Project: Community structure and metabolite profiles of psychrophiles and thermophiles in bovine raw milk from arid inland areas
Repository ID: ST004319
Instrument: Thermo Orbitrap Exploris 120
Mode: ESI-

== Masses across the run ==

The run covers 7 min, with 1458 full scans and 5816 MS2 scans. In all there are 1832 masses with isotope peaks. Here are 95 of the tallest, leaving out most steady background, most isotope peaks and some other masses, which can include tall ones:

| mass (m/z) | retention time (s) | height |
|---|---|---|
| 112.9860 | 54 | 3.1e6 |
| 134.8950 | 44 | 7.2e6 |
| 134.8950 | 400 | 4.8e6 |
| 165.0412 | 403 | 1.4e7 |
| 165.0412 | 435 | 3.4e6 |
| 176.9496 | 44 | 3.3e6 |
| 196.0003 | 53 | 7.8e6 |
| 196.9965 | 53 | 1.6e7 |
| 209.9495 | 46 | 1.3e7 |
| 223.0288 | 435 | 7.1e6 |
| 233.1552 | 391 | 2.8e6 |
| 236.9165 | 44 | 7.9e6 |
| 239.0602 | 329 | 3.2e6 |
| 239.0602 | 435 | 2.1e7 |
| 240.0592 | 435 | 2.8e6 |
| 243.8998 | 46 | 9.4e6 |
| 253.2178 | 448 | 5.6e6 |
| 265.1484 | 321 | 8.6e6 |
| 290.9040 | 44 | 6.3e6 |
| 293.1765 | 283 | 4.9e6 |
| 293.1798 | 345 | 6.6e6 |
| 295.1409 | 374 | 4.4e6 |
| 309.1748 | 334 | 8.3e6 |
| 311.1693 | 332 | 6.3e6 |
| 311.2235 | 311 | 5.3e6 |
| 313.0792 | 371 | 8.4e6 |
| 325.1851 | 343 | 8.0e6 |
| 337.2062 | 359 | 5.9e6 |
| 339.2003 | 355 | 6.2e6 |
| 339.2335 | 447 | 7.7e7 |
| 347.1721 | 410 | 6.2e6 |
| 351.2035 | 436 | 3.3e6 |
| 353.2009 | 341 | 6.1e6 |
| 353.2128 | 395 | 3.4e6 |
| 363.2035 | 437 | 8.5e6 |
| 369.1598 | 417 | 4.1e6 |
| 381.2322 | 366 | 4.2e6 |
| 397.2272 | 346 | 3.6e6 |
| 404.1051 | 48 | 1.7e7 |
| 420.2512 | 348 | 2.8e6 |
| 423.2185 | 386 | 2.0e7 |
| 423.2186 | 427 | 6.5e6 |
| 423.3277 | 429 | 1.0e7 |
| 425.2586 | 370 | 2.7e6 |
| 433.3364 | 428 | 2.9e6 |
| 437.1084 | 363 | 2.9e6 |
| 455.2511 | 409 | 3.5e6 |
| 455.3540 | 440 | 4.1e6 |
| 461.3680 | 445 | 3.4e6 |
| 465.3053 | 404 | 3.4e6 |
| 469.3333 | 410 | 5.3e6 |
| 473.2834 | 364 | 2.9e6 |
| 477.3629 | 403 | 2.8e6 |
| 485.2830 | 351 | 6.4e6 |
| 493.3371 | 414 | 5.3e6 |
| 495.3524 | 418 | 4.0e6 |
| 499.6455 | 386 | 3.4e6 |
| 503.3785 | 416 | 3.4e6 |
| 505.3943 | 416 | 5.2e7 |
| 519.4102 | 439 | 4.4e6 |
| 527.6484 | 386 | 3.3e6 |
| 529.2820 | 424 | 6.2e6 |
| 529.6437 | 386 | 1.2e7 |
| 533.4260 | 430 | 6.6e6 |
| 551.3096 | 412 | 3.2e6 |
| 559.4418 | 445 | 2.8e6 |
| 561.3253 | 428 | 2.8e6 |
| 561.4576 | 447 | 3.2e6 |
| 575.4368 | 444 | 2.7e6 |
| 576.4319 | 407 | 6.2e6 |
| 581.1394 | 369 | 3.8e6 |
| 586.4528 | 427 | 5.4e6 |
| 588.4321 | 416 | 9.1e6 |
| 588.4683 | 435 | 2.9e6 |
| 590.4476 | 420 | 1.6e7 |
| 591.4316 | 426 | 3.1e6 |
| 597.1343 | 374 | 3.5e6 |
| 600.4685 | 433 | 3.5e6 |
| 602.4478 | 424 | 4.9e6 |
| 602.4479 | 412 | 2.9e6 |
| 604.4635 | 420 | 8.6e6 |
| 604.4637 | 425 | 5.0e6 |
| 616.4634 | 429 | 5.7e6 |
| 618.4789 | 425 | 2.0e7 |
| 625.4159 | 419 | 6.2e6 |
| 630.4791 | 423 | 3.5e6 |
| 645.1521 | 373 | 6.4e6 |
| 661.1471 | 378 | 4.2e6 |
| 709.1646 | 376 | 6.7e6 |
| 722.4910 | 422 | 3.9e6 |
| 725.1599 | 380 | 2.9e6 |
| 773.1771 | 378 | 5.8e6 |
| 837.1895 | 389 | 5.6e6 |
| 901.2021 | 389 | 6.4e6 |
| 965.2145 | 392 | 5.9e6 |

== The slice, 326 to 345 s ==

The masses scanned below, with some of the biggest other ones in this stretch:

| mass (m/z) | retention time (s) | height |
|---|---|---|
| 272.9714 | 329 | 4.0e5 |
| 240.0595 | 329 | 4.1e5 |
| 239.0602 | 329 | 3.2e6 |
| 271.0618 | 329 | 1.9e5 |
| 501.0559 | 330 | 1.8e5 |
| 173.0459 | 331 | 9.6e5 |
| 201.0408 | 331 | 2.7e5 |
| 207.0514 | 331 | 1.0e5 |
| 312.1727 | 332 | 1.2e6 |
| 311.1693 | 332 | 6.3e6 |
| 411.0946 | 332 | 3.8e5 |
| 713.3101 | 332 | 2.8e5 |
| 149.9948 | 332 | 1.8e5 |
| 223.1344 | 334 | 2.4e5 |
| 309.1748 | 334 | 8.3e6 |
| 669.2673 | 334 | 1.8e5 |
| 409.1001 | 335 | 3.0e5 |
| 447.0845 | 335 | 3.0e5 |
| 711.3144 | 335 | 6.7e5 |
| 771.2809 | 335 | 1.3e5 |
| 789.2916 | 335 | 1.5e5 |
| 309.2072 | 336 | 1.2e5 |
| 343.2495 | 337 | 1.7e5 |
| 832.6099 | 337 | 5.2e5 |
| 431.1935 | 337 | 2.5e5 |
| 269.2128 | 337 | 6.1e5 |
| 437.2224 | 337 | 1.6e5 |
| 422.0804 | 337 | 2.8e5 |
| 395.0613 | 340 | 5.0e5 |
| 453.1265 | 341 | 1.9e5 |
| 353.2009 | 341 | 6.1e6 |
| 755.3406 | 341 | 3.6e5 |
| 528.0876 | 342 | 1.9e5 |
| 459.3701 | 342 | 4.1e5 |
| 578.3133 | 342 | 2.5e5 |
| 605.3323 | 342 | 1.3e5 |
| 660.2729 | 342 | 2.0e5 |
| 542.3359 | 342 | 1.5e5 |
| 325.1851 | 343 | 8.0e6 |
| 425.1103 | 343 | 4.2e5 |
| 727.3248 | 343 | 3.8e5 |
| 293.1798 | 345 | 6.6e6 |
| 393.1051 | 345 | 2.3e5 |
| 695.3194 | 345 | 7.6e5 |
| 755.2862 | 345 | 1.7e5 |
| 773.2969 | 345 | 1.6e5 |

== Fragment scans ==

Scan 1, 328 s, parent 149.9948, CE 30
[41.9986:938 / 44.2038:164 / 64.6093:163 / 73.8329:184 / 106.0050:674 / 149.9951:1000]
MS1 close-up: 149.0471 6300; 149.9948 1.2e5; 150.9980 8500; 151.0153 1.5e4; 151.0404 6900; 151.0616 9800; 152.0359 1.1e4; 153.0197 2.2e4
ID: Mass differences fit CO2 to 106.0050. Ion C5N3O3-, likely [M-H]- of C5HN3O3; structure open.

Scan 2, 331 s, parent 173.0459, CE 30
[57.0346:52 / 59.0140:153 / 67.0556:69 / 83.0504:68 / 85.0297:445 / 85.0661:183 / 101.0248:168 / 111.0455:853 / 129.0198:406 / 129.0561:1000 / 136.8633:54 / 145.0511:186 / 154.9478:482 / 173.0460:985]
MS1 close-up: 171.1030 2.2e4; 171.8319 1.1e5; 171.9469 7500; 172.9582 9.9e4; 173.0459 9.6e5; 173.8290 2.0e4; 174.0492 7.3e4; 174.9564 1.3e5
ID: Peaks explained: 129.0561 C6H9O3-, 129.0198 C5H5O4-, 111.0455 C6H7O2-, 85.0297 C4H5O2-. Ion C7H9O5-, likely [M-H]- of C7H10O5; structure open. Estimated probability 0.99.
Ranked candidates for C7H10O5 [M-H]-:
- 2-Oxoheptanedioic acid, O=C(O)CCCCC(=O)C(=O)O (0.30)
- C=C(C(=O)O)C(O)CCC(=O)O (in silico) (0.05)
- 2-(2-oxoethyl)pentanedioic acid, O=CCC(CCC(=O)O)C(=O)O (0.04)
- O=C(O)CCC1OC(=O)CC1O (in silico) (0.03)
- other (0.58)

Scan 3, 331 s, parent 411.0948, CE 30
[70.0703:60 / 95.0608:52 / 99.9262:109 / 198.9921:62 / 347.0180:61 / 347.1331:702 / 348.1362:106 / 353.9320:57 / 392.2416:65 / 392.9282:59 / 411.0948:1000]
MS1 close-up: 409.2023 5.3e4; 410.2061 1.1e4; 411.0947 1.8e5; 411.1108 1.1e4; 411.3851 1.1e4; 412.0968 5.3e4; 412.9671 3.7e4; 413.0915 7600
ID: No confident match or formula.

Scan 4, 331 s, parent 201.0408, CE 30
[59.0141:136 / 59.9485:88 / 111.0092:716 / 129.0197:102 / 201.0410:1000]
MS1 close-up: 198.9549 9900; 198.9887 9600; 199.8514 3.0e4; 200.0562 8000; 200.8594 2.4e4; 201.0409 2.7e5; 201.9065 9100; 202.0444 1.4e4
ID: Fragment formulas: 129.0197 C5H5O4-, 111.0092 C5H3O3-, 59.0141 C2H3O2-. The ion is C8H9O6-. Estimated probability 0.99.
Ranked candidates for C8H10O6 [M-H]-:
- 3-ethoxycarbonylpent-2-enedioic acid, CCOC(=O)C(=CC(=O)O)CC(=O)O (0.17)
- other (0.83)

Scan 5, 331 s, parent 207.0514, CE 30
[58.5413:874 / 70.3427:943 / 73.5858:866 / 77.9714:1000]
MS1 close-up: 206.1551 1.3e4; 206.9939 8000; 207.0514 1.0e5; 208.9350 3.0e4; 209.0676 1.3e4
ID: The ion is C7H11O7-. A better scan would help confirm this. Much of the strong signal is not assigned to this ion.

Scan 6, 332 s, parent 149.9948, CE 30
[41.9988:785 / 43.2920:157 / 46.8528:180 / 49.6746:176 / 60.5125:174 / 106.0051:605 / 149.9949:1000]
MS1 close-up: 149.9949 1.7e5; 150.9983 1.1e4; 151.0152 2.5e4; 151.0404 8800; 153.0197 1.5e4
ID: Mass differences fit CO2 to 106.0051. Ion C5N3O3-, likely [M-H]- of C5HN3O3; structure open.

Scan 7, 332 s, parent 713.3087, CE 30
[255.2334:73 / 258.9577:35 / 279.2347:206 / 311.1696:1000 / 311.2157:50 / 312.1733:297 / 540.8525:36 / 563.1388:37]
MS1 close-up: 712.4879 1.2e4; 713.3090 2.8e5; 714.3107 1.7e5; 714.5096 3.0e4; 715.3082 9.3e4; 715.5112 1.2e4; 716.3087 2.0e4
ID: Ranked ion formulas (unconfirmed): C31H55O14P2- 0.46.

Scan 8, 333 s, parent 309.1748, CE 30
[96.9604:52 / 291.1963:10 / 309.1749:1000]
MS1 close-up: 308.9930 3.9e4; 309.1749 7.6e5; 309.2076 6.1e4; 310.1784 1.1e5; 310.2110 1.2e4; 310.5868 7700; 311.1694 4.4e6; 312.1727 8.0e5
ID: [M-H]- of C14H30O5S; probably C12-ae1s (tentative), CCCCCCCCCCCCOCCOS(=O)(=O)O or a near isomer. Estimated probability 0.76. Likely class: Organic sulfuric acids and derivatives. A better scan would help confirm this.

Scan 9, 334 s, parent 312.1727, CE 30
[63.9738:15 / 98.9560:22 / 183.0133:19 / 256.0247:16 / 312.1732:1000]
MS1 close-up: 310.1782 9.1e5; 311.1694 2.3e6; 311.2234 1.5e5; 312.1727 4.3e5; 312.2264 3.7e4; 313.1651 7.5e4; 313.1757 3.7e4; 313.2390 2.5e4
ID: Tentative composition C16H27NO3P-. May be an in-source fragment.

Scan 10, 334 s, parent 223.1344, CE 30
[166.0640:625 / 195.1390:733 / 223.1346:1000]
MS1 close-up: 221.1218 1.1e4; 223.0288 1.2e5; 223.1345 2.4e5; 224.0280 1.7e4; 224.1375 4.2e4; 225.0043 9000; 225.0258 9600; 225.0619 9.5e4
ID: Ion C13H19O3-, likely [M-H]- of C13H20O3; structure open. Estimated probability 0.99.

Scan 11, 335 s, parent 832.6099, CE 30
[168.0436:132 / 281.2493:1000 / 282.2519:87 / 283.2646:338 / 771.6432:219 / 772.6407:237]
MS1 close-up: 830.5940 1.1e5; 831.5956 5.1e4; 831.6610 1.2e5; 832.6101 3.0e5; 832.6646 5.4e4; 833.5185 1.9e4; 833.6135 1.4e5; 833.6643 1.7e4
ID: Lipid PC 36:1 (C44H86NO8P, [M+HCOO]-); chains and positions are not fixed. Estimated probability 0.98.

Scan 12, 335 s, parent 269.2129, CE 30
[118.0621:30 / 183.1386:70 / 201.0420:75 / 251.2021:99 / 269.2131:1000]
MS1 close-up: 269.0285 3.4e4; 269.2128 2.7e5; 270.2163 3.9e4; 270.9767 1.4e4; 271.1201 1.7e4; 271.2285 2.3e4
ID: Mass differences fit H2O to 251.2021. Fragment formulas: 251.2021 C16H27O2-, 183.1386 C11H19O2-. Ion C16H29O3-, likely [M-H]- of C16H30O3; structure open. Estimated probability 0.74.

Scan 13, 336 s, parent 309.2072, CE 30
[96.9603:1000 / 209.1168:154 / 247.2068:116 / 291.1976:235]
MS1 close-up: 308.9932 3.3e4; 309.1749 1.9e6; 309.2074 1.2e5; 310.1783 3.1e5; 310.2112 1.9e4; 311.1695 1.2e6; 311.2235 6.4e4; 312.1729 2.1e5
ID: Tentative composition C18H29O4-. The spectrum may be mixed.

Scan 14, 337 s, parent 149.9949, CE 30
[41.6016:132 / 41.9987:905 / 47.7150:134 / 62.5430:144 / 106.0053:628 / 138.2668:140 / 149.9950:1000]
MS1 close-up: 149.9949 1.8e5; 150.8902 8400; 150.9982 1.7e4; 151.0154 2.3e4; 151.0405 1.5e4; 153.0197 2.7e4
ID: Mass differences fit CO2 to 106.0053. Ion C5N3O3-, likely [M-H]- of C5HN3O3; structure open.

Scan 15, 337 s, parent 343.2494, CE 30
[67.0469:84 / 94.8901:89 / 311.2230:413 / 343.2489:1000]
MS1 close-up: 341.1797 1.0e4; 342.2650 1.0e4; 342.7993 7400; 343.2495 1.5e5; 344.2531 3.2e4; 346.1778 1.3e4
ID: The ion is C19H35O5-. Estimated probability 0.98.

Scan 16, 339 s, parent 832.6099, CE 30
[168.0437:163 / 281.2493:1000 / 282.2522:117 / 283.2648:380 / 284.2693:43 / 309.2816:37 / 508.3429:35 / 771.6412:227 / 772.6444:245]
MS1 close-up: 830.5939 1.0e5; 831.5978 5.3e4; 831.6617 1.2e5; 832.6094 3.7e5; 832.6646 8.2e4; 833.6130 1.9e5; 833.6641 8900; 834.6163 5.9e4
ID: Lipid PC 36:1 (C44H86NO8P, [M+HCOO]-); chains and positions are not fixed. Estimated probability 0.98.

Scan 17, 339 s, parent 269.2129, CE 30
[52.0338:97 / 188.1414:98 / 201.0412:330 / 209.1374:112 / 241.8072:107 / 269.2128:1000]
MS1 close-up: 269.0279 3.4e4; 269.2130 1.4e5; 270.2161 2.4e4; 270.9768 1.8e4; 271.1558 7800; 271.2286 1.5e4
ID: Tentative composition C16H29O3-.

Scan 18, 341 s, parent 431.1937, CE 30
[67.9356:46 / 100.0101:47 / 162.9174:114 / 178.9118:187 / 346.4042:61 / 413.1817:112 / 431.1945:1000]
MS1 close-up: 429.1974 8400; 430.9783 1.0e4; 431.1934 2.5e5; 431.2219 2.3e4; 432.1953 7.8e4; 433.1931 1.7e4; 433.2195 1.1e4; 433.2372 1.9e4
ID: Mass differences fit H2O to 413.1817. Tentative composition C20H31O10-. A better scan would help confirm this.

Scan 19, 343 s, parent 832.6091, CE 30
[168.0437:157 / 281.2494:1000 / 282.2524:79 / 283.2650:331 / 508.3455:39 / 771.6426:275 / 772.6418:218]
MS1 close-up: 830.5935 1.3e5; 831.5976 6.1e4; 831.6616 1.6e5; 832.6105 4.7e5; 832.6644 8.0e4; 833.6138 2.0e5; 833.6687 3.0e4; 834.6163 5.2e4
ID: Fragments: 283.2650 C18H35O2-, 281.2494 C18H33O2-, 168.0437 C4H11NO4P-. Lipid PC 36:1 (C44H86NO8P, [M+HCOO]-); chains and positions are not fixed. Estimated probability 0.98.

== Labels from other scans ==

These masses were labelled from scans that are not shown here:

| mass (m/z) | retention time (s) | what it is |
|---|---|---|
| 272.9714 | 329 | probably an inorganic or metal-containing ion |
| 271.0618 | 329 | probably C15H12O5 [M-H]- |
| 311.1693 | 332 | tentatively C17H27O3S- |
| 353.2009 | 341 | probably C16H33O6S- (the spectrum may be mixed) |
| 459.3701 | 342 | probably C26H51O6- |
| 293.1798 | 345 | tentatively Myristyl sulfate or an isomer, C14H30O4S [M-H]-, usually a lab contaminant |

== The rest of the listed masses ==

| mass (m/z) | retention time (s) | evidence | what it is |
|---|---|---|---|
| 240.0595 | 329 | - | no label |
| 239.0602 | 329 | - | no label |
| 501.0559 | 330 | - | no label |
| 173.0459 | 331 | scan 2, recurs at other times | probably C7H10O5 [M-H]- (perhaps background, or a peak's tail) |
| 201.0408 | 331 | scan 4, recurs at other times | C8H9O6- (perhaps background, or a peak's tail) |
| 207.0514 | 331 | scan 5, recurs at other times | probably C7H11O7- (the spectrum may be mixed) (perhaps background, or a peak's tail) |
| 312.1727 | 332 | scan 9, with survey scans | probably an isotope peak of 311.1693, and not the ion that its scan alone suggests |
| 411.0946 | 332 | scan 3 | no label |
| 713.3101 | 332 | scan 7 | no label |
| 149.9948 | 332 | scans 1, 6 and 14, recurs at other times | probably C5HN3O3 [M-H]- (perhaps background, or a peak's tail) |
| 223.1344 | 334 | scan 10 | probably C13H20O3 [M-H]- |
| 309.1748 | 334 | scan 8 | likely C12-ae1s (tentative) or an isomer, C14H30O5S [M-H]-, usually a lab contaminant |
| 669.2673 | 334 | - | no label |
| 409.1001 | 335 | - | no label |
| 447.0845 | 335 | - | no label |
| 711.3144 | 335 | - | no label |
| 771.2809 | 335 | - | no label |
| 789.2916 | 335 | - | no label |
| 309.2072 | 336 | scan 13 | tentatively C18H29O4- (the spectrum may be mixed) |
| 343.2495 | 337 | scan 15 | C19H35O5- |
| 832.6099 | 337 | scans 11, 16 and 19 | PC 36:1, C44H86NO8P [M+HCOO]- |
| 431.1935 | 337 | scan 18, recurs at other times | tentatively C20H31O10- (perhaps background, or a peak's tail) |
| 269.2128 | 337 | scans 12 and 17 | probably C16H30O3 [M-H]- |
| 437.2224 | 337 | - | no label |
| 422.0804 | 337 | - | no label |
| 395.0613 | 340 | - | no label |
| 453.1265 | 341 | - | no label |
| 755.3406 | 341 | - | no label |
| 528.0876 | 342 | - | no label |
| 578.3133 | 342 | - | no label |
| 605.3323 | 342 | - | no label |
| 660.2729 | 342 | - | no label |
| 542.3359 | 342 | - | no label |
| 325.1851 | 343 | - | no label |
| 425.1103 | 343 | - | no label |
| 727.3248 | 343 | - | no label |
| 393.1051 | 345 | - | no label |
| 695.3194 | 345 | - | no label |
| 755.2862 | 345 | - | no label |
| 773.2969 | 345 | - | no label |